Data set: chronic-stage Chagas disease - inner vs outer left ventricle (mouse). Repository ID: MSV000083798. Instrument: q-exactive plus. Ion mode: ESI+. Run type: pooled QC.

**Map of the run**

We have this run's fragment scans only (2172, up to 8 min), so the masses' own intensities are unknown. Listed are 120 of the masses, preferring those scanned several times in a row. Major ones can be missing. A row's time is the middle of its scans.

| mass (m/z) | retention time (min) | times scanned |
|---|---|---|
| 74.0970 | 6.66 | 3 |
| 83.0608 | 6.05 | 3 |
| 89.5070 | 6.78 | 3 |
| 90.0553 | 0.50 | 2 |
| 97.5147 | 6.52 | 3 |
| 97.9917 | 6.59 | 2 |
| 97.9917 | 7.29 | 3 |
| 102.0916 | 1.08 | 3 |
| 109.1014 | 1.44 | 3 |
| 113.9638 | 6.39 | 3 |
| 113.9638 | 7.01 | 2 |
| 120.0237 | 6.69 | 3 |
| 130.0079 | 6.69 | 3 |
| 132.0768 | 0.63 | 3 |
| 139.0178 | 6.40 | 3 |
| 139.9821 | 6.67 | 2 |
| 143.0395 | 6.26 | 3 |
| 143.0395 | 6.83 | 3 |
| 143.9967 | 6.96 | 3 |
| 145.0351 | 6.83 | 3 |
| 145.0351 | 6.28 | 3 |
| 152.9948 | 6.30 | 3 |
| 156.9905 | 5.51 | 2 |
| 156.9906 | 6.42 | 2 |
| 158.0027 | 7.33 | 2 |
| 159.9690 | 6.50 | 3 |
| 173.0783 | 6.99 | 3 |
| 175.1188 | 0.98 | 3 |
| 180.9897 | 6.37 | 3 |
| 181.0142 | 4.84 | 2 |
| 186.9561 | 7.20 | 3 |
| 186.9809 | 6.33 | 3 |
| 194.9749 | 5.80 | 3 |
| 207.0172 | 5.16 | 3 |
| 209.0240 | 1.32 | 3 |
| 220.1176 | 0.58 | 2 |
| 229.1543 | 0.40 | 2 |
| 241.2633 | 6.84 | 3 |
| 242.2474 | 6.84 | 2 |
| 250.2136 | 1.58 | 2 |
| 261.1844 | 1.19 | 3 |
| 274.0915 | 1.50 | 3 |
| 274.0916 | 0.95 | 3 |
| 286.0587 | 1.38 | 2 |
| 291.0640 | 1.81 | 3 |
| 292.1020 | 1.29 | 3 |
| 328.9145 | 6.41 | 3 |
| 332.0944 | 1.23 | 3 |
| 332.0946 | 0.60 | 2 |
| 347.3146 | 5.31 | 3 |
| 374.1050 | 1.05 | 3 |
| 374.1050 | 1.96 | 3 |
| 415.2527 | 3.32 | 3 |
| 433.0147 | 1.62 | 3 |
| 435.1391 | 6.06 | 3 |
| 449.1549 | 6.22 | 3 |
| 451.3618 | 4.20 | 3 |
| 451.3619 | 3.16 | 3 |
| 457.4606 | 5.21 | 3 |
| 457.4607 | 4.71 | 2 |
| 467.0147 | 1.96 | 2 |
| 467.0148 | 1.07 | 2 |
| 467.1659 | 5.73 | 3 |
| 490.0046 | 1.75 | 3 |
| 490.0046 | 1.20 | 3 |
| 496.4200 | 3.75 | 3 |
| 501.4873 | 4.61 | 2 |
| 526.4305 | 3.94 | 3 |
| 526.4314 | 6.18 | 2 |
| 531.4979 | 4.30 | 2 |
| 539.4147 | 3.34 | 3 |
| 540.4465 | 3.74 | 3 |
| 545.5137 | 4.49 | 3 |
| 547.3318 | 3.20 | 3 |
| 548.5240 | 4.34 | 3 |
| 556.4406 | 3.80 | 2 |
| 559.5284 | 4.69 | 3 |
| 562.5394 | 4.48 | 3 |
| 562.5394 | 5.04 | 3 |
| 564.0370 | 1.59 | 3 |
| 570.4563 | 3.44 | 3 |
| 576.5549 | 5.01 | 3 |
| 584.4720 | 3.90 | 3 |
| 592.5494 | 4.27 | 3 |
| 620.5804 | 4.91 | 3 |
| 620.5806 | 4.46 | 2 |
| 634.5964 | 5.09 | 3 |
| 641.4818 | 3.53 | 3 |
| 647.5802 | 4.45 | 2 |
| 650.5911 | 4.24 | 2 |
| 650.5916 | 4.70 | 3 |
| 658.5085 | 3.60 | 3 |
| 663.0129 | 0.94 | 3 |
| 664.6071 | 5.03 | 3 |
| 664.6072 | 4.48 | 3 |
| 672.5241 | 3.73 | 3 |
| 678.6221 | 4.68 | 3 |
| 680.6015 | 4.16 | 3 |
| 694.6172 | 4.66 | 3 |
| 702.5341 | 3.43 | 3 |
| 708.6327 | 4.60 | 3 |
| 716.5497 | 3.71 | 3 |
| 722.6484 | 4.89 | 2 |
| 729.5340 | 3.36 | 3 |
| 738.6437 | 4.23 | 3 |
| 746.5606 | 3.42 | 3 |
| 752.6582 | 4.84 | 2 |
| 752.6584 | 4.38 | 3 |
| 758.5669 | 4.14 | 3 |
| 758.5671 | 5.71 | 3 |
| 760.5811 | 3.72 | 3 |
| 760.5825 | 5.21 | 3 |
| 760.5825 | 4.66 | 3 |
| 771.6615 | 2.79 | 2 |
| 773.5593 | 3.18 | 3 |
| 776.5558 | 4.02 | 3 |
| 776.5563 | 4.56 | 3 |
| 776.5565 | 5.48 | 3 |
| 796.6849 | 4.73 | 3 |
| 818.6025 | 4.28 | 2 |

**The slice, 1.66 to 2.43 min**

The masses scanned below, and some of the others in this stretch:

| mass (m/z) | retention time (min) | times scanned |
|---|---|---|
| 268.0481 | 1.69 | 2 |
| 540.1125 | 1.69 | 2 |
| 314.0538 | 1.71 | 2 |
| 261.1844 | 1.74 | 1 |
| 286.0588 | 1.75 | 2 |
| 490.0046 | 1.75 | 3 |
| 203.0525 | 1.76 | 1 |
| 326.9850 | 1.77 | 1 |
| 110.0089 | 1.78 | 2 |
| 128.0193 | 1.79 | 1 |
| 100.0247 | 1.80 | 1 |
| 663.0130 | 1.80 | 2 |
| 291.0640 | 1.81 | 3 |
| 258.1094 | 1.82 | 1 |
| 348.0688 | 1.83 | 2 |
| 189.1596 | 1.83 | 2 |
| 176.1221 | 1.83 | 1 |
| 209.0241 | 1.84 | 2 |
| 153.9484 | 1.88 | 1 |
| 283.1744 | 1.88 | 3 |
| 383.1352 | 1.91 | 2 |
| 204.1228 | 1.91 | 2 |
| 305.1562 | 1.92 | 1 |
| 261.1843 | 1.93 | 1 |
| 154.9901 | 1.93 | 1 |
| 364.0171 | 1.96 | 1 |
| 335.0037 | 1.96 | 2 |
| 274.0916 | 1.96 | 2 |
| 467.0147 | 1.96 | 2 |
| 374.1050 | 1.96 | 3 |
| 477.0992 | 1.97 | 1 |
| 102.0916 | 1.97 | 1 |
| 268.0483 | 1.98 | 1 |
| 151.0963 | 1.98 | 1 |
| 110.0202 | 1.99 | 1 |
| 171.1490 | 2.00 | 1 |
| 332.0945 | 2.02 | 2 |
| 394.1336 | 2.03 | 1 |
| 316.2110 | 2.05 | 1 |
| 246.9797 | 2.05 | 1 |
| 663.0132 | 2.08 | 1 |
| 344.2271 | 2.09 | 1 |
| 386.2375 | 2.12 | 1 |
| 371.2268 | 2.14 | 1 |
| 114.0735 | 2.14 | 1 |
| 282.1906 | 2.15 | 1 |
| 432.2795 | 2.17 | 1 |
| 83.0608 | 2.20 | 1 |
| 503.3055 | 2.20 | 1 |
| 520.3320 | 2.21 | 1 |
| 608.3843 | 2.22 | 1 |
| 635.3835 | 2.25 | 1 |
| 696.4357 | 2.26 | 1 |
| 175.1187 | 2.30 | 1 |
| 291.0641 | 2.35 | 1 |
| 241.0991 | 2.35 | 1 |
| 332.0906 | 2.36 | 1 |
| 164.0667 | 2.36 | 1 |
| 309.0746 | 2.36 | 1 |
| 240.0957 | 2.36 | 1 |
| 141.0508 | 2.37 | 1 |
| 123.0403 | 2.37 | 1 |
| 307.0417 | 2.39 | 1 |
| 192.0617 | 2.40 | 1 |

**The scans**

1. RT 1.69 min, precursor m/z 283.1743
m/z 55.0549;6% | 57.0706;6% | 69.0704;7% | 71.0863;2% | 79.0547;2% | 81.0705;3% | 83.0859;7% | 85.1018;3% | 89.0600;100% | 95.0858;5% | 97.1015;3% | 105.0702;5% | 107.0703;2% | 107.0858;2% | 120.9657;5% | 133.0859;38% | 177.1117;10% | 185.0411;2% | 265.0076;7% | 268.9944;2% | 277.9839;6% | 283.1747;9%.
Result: Tentatively Hexaethylene glycol, OCCOCCOCCOCCOCCOCCO (C12H26O7, [M+H]+).
Structure candidates for C12H26O7 [M+H]+, most likely first: Hexaethylene glycol, OCCOCCOCCOCCOCCOCCO (59%) | something else (41%)
Annotated peaks: 283.1747: C12H27O7+ precursor | 177.1117: C8H17O4+ | 105.0702: C8H9+ | 95.0858: C7H11+ | 89.0600: C4H9O2+ | 83.0859: C6H11+ | 69.0704: C5H9+ | 57.0706: C4H9+ | 55.0549: C4H7+

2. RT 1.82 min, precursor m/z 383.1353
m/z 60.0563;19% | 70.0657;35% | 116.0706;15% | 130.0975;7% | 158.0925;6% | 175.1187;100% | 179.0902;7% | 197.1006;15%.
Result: Fragments with one fitting formula: 158.0925 C6H12N3O2+, 130.0975 C5H12N3O+, 116.0706 C5H10NO2+, 70.0657 C4H8N+. Commonly read as 70.0657 (proline immonium), though other structures fit.

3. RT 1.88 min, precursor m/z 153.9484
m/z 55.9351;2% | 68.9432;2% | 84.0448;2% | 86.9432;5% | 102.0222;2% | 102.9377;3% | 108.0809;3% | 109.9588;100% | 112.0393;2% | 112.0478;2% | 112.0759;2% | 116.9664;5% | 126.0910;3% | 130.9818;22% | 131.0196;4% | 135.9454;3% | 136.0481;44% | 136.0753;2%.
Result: Likely inorganic or metal-containing ion.

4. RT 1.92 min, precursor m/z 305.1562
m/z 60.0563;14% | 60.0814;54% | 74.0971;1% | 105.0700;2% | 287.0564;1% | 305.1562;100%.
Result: Fragments with one fitting formula: 60.0814 C3H10N+.

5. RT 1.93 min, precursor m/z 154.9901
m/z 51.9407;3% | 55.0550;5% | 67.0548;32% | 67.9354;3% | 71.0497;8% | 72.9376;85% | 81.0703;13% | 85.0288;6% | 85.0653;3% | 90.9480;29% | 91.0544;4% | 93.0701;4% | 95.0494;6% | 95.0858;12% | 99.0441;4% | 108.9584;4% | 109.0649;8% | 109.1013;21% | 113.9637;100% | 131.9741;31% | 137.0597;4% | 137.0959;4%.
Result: Likely iron adduct ion: FeC4H7N2O+.

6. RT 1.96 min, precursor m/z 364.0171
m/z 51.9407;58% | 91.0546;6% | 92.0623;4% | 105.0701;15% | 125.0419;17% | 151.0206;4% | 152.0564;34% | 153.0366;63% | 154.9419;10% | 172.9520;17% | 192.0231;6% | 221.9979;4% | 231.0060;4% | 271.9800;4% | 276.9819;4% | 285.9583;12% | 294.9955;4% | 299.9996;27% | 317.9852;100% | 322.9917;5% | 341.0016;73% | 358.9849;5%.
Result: Fragments with one fitting formula: 105.0701 C8H9+, 91.0546 C7H7+.

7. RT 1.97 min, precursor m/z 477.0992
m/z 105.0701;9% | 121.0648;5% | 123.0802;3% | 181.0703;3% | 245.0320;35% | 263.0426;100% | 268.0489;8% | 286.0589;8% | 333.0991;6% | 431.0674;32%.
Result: Fragments with one fitting formula: 121.0648 C8H9O+, 105.0701 C8H9+.

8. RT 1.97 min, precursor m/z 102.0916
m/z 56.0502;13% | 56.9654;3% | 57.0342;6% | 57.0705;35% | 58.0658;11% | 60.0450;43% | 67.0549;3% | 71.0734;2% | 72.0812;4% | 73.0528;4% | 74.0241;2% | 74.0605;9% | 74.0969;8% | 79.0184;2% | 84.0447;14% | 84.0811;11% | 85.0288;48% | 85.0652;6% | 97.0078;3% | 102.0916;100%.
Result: The ion is C5H12NO+.
Annotated peaks: 102.0916: C5H12NO+ precursor | 85.0652: C5H9O+ | 84.0811: C5H10N+ | 74.0969: C4H12N+ | 74.0605: C3H8NO+ | 72.0812: C4H10N+ | 67.0549: C5H7+ | 60.0450: C2H6NO+ | 58.0658: C3H8N+ | 57.0705: C4H9+ | 57.0342: C3H5O+ | 56.0502: C3H6N+

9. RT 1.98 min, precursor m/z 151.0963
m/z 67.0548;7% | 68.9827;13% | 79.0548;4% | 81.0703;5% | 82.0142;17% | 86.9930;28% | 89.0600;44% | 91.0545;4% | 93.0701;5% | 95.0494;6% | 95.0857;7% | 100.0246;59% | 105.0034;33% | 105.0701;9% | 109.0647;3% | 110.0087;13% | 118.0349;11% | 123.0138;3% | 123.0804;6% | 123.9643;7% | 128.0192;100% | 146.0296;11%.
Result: The ion is C6H15O4+. Much of the strong signal is not assigned to this ion.

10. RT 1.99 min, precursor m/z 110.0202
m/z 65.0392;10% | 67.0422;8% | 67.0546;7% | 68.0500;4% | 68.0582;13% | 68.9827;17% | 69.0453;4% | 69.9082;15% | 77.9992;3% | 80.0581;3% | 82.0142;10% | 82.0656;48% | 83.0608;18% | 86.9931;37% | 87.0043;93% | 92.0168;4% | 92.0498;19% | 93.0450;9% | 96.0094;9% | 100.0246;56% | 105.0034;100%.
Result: Fragments with one fitting formula: 65.0392 C5H5+.

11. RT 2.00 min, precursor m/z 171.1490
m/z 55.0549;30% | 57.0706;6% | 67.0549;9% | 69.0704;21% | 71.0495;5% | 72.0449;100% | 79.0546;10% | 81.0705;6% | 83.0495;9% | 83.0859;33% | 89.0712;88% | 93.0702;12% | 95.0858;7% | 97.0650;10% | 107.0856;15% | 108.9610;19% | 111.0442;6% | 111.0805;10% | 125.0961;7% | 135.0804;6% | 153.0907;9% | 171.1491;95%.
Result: C9H19N2O+; most likely C9H18N2O as [M+H]+. No structure assigned. This scan alone may not settle the call.
Structure candidates for C9H18N2O [M+H]+, most likely first: 3-Cyclohexyl-1,1-dimethylurea, CN(C)C(=O)NC1CCCCC1 (46%) | something else (54%)
Annotated peaks: 171.1491: C9H19N2O+ precursor | 125.0961: C8H13O+ | 111.0805: C7H11O+ | 107.0856: C8H11+ | 97.0650: C6H9O+ | 95.0858: C7H11+ | 93.0702: C7H9+ | 89.0712: C3H9N2O+ | 83.0859: C6H11+ | 83.0495: C5H7O+ | 81.0705: C6H9+ | 79.0546: C6H7+ | 72.0449: C3H6NO+ | 71.0495: C4H7O+ | 69.0704: C5H9+ | 67.0549: C5H7+ | 57.0706: C4H9+ | 55.0549: C4H7+

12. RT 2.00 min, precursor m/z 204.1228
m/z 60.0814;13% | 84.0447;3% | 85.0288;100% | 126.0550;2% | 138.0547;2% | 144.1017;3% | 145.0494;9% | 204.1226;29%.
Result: The ion is C9H18NO4+.
Annotated peaks: 204.1226: C9H18NO4+ precursor | 145.0494: C6H9O4+ | 85.0288: C4H5O2+ | 60.0814: C3H10N+

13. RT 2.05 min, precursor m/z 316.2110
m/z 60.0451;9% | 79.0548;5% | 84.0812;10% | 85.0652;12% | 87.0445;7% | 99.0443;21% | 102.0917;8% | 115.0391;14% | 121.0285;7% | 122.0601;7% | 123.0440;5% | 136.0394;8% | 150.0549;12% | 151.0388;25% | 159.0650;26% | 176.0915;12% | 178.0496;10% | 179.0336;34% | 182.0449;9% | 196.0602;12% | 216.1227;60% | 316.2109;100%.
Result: C16H30NO5+; most likely C16H29NO5 as [M+H]+. No structure assigned.
Structure candidates for C16H29NO5 [M+H]+, most likely first: COC(=O)CCC(=O)OCCN1C(C)(C)CC(O)CC1(C)C (39%) | C=C(CC(=O)OC)OOCCN1C(C)(C)CC(O)CC1(C)C (15%) | COC(=O)CCC(=O)OCCN1C(C)(C)CCC(O)C1(C)C (3%) | something else (43%)
Annotated peaks: 316.2109: C16H30NO5+ precursor | 216.1227: C10H18NO4+ | 176.0915: C7H14NO4+ | 159.0650: C7H11O4+ | 151.0388: C8H7O3+ | 150.0549: C8H8NO2+ | 136.0394: C7H6NO2+ | 123.0440: C7H7O2+ | 122.0601: C7H8NO+ | 121.0285: C7H5O2+ | 115.0391: C5H7O3+ | 102.0917: C5H12NO+ | 99.0443: C5H7O2+ | 87.0445: C4H7O2+ | 85.0652: C5H9O+ | 84.0812: C5H10N+ | 79.0548: C6H7+ | 60.0451: C2H6NO+

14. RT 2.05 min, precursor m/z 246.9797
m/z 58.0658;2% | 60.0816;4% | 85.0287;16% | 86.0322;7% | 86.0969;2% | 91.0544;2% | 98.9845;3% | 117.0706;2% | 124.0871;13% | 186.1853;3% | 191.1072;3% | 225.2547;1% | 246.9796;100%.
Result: Unknown.

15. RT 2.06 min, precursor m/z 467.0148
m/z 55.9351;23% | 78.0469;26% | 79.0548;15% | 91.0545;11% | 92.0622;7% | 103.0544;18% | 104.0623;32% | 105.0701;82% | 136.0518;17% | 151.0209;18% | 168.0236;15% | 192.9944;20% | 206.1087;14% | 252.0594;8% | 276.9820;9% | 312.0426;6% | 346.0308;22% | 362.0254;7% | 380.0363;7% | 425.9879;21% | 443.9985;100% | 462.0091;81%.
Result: Likely iron adduct ion: FeC17H17NO11+.

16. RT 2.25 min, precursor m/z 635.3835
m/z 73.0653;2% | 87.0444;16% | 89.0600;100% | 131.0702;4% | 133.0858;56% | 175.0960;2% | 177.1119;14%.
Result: Likely HO-PEG14-OH, OCCOCCOCCOCCOCCOCCOCCOCCOCCOCCOCCOCCOCCOCCO (C28H58O15, [M+H]+).
Structure candidates for C28H58O15 [M+H]+, most likely first: HO-PEG14-OH, OCCOCCOCCOCCOCCOCCOCCOCCOCCOCCOCCOCCOCCOCCO (83%) | something else (17%)
Annotated peaks: 177.1119: C8H17O4+ | 131.0702: C6H11O3+ | 89.0600: C4H9O2+ | 87.0444: C4H7O2+

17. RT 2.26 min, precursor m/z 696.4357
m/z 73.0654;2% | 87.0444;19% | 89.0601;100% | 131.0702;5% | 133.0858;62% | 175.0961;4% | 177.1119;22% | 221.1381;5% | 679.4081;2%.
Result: Likely HO-PEG15-OH, OCCOCCOCCOCCOCCOCCOCCOCCOCCOCCOCCOCCOCCOCCOCCO (C30H62O16, [M+NH4]+).
Structure candidates for C30H62O16 [M+NH4]+, most likely first: HO-PEG15-OH, OCCOCCOCCOCCOCCOCCOCCOCCOCCOCCOCCOCCOCCOCCOCCO (89%) | something else (11%)
Annotated peaks: 221.1381: C10H21O5+ | 177.1119: C8H17O4+ | 131.0702: C6H11O3+ | 89.0601: C4H9O2+ | 87.0444: C4H7O2+

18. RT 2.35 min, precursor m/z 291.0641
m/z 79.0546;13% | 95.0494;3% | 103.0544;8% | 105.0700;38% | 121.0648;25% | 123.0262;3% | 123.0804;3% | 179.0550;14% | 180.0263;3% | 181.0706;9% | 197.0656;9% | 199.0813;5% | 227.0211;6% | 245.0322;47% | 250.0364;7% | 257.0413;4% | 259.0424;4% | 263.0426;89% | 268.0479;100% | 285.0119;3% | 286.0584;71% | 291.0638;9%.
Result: Fragments with one fitting formula: 121.0648 C8H9O+, 105.0700 C8H9+, 103.0544 C8H7+, 79.0546 C6H7+.

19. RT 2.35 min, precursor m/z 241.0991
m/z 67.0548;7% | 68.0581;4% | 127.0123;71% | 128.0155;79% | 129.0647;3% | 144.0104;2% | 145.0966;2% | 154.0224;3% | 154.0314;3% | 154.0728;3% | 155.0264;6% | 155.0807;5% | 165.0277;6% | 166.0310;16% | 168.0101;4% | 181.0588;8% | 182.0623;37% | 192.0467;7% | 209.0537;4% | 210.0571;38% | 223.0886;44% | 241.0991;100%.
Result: Likely iron adduct ion: FeC10H21N2O+.

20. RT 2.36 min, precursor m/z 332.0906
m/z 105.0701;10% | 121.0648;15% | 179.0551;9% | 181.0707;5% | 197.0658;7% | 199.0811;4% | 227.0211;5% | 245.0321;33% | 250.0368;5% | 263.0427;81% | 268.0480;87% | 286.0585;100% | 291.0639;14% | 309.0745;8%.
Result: Fragments with one fitting formula: 121.0648 C8H9O+, 105.0701 C8H9+.

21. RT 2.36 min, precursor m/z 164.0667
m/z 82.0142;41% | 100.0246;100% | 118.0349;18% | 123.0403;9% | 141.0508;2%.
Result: Likely magnesium adduct ion: MgC6H10N3O+.

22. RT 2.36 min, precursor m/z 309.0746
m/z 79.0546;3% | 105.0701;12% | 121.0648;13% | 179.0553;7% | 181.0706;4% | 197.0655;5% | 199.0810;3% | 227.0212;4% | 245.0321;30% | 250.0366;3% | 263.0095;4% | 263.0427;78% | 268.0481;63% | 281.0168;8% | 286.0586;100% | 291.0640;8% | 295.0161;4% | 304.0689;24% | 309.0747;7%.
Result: Fragments with one fitting formula: 121.0648 C8H9O+, 105.0701 C8H9+.

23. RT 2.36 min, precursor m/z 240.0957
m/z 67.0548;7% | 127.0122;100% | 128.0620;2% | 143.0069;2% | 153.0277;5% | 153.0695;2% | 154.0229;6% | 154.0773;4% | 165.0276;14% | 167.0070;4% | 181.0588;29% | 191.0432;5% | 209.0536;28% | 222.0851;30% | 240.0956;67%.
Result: Best ion formula, uncertain: C13H17ClNO+. The selected precursor is its M+2 isotope peak.

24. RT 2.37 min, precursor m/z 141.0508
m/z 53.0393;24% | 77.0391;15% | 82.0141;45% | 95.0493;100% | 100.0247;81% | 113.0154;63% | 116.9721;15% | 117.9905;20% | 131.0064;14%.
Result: Fragments with one fitting formula: 53.0393 C4H5+.

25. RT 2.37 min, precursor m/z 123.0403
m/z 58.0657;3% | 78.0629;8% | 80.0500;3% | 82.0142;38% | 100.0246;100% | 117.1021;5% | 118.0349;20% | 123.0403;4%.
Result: Likely magnesium adduct ion: MgC4H7N2O+.

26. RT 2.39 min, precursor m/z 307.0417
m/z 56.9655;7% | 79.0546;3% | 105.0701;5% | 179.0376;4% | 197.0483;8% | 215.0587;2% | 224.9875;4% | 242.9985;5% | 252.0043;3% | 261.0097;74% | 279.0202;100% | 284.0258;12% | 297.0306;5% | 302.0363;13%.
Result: Likely metal adduct ion.

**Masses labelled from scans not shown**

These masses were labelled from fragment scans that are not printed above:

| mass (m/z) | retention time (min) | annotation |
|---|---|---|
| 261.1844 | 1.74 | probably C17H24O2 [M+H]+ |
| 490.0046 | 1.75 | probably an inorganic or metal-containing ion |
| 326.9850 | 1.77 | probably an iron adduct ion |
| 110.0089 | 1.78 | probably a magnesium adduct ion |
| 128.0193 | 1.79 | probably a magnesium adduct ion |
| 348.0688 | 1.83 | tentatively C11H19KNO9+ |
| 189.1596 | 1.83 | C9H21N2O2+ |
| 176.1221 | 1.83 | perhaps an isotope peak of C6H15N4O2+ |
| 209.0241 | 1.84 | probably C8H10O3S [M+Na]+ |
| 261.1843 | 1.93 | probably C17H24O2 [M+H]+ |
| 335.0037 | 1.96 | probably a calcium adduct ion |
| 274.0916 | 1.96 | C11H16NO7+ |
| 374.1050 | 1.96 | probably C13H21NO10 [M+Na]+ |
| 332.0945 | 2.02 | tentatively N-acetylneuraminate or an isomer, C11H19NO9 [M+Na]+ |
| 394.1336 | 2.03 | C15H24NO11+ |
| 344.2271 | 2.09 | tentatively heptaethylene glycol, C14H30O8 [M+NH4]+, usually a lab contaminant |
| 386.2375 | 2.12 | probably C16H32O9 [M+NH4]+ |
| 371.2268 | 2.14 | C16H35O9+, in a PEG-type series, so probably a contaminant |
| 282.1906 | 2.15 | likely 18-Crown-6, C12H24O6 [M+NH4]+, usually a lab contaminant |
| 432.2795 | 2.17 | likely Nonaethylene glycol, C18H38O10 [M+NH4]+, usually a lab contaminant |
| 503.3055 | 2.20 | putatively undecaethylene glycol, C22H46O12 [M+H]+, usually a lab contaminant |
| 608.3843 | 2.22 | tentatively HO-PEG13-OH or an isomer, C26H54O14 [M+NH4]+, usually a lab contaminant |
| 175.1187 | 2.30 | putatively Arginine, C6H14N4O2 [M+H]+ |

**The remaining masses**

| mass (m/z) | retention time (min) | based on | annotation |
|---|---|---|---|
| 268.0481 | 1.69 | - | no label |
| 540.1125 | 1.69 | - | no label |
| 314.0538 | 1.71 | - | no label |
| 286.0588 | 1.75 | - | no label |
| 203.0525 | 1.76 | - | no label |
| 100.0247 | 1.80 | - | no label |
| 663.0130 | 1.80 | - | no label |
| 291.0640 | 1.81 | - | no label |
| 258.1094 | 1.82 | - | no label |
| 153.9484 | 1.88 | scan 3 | probably an inorganic or metal-containing ion |
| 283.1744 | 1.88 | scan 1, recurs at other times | tentatively Hexaethylene glycol, C12H26O7 [M+H]+, usually a lab contaminant (perhaps background, or a peak's tail) |
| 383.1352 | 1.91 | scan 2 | no label |
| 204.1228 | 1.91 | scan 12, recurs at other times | C9H18NO4+ (perhaps background, or a peak's tail) |
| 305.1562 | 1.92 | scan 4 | no label |
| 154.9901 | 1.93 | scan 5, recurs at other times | probably an iron adduct ion (perhaps background, or a peak's tail) |
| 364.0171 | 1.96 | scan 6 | no label |
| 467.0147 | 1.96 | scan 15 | probably an iron adduct ion |
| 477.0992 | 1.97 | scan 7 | no label |
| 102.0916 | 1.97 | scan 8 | C5H12NO+ |
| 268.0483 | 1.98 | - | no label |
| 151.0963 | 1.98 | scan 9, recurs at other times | probably C6H15O4+ (the spectrum may be mixed) (perhaps background, or a peak's tail) |
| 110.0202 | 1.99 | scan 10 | no label |
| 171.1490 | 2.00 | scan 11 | probably C9H18N2O [M+H]+ |
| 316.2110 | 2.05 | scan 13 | probably C16H29NO5 [M+H]+ |
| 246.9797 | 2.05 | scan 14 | no label |
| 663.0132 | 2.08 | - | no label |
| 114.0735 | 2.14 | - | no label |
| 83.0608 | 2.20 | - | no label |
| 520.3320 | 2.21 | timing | probably [M+NH4]+ of the molecule that gives 503.3055 (putatively undecaethylene glycol), usually a lab contaminant |
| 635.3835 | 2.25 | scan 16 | likely HO-PEG14-OH, C28H58O15 [M+H]+, usually a lab contaminant |
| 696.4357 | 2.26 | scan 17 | likely HO-PEG15-OH, C30H62O16 [M+NH4]+, usually a lab contaminant |
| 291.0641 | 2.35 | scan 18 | no label |
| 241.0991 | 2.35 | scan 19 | probably an iron adduct ion |
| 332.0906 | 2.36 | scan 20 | no label |
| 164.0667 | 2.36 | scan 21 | probably a magnesium adduct ion |
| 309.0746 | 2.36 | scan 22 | no label |
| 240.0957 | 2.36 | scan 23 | perhaps an isotope peak of C13H17ClNO+ |
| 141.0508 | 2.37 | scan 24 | no label |
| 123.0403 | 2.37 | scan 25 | probably a magnesium adduct ion |
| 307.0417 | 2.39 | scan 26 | probably a metal adduct ion |
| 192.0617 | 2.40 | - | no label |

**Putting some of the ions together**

- At 2.20 min, 2 masses probably come from one molecule, putatively undecaethylene glycol (C22H46O12), usually a lab contaminant: 503.3055 [M+H]+ and 520.3320 [M+NH4]+.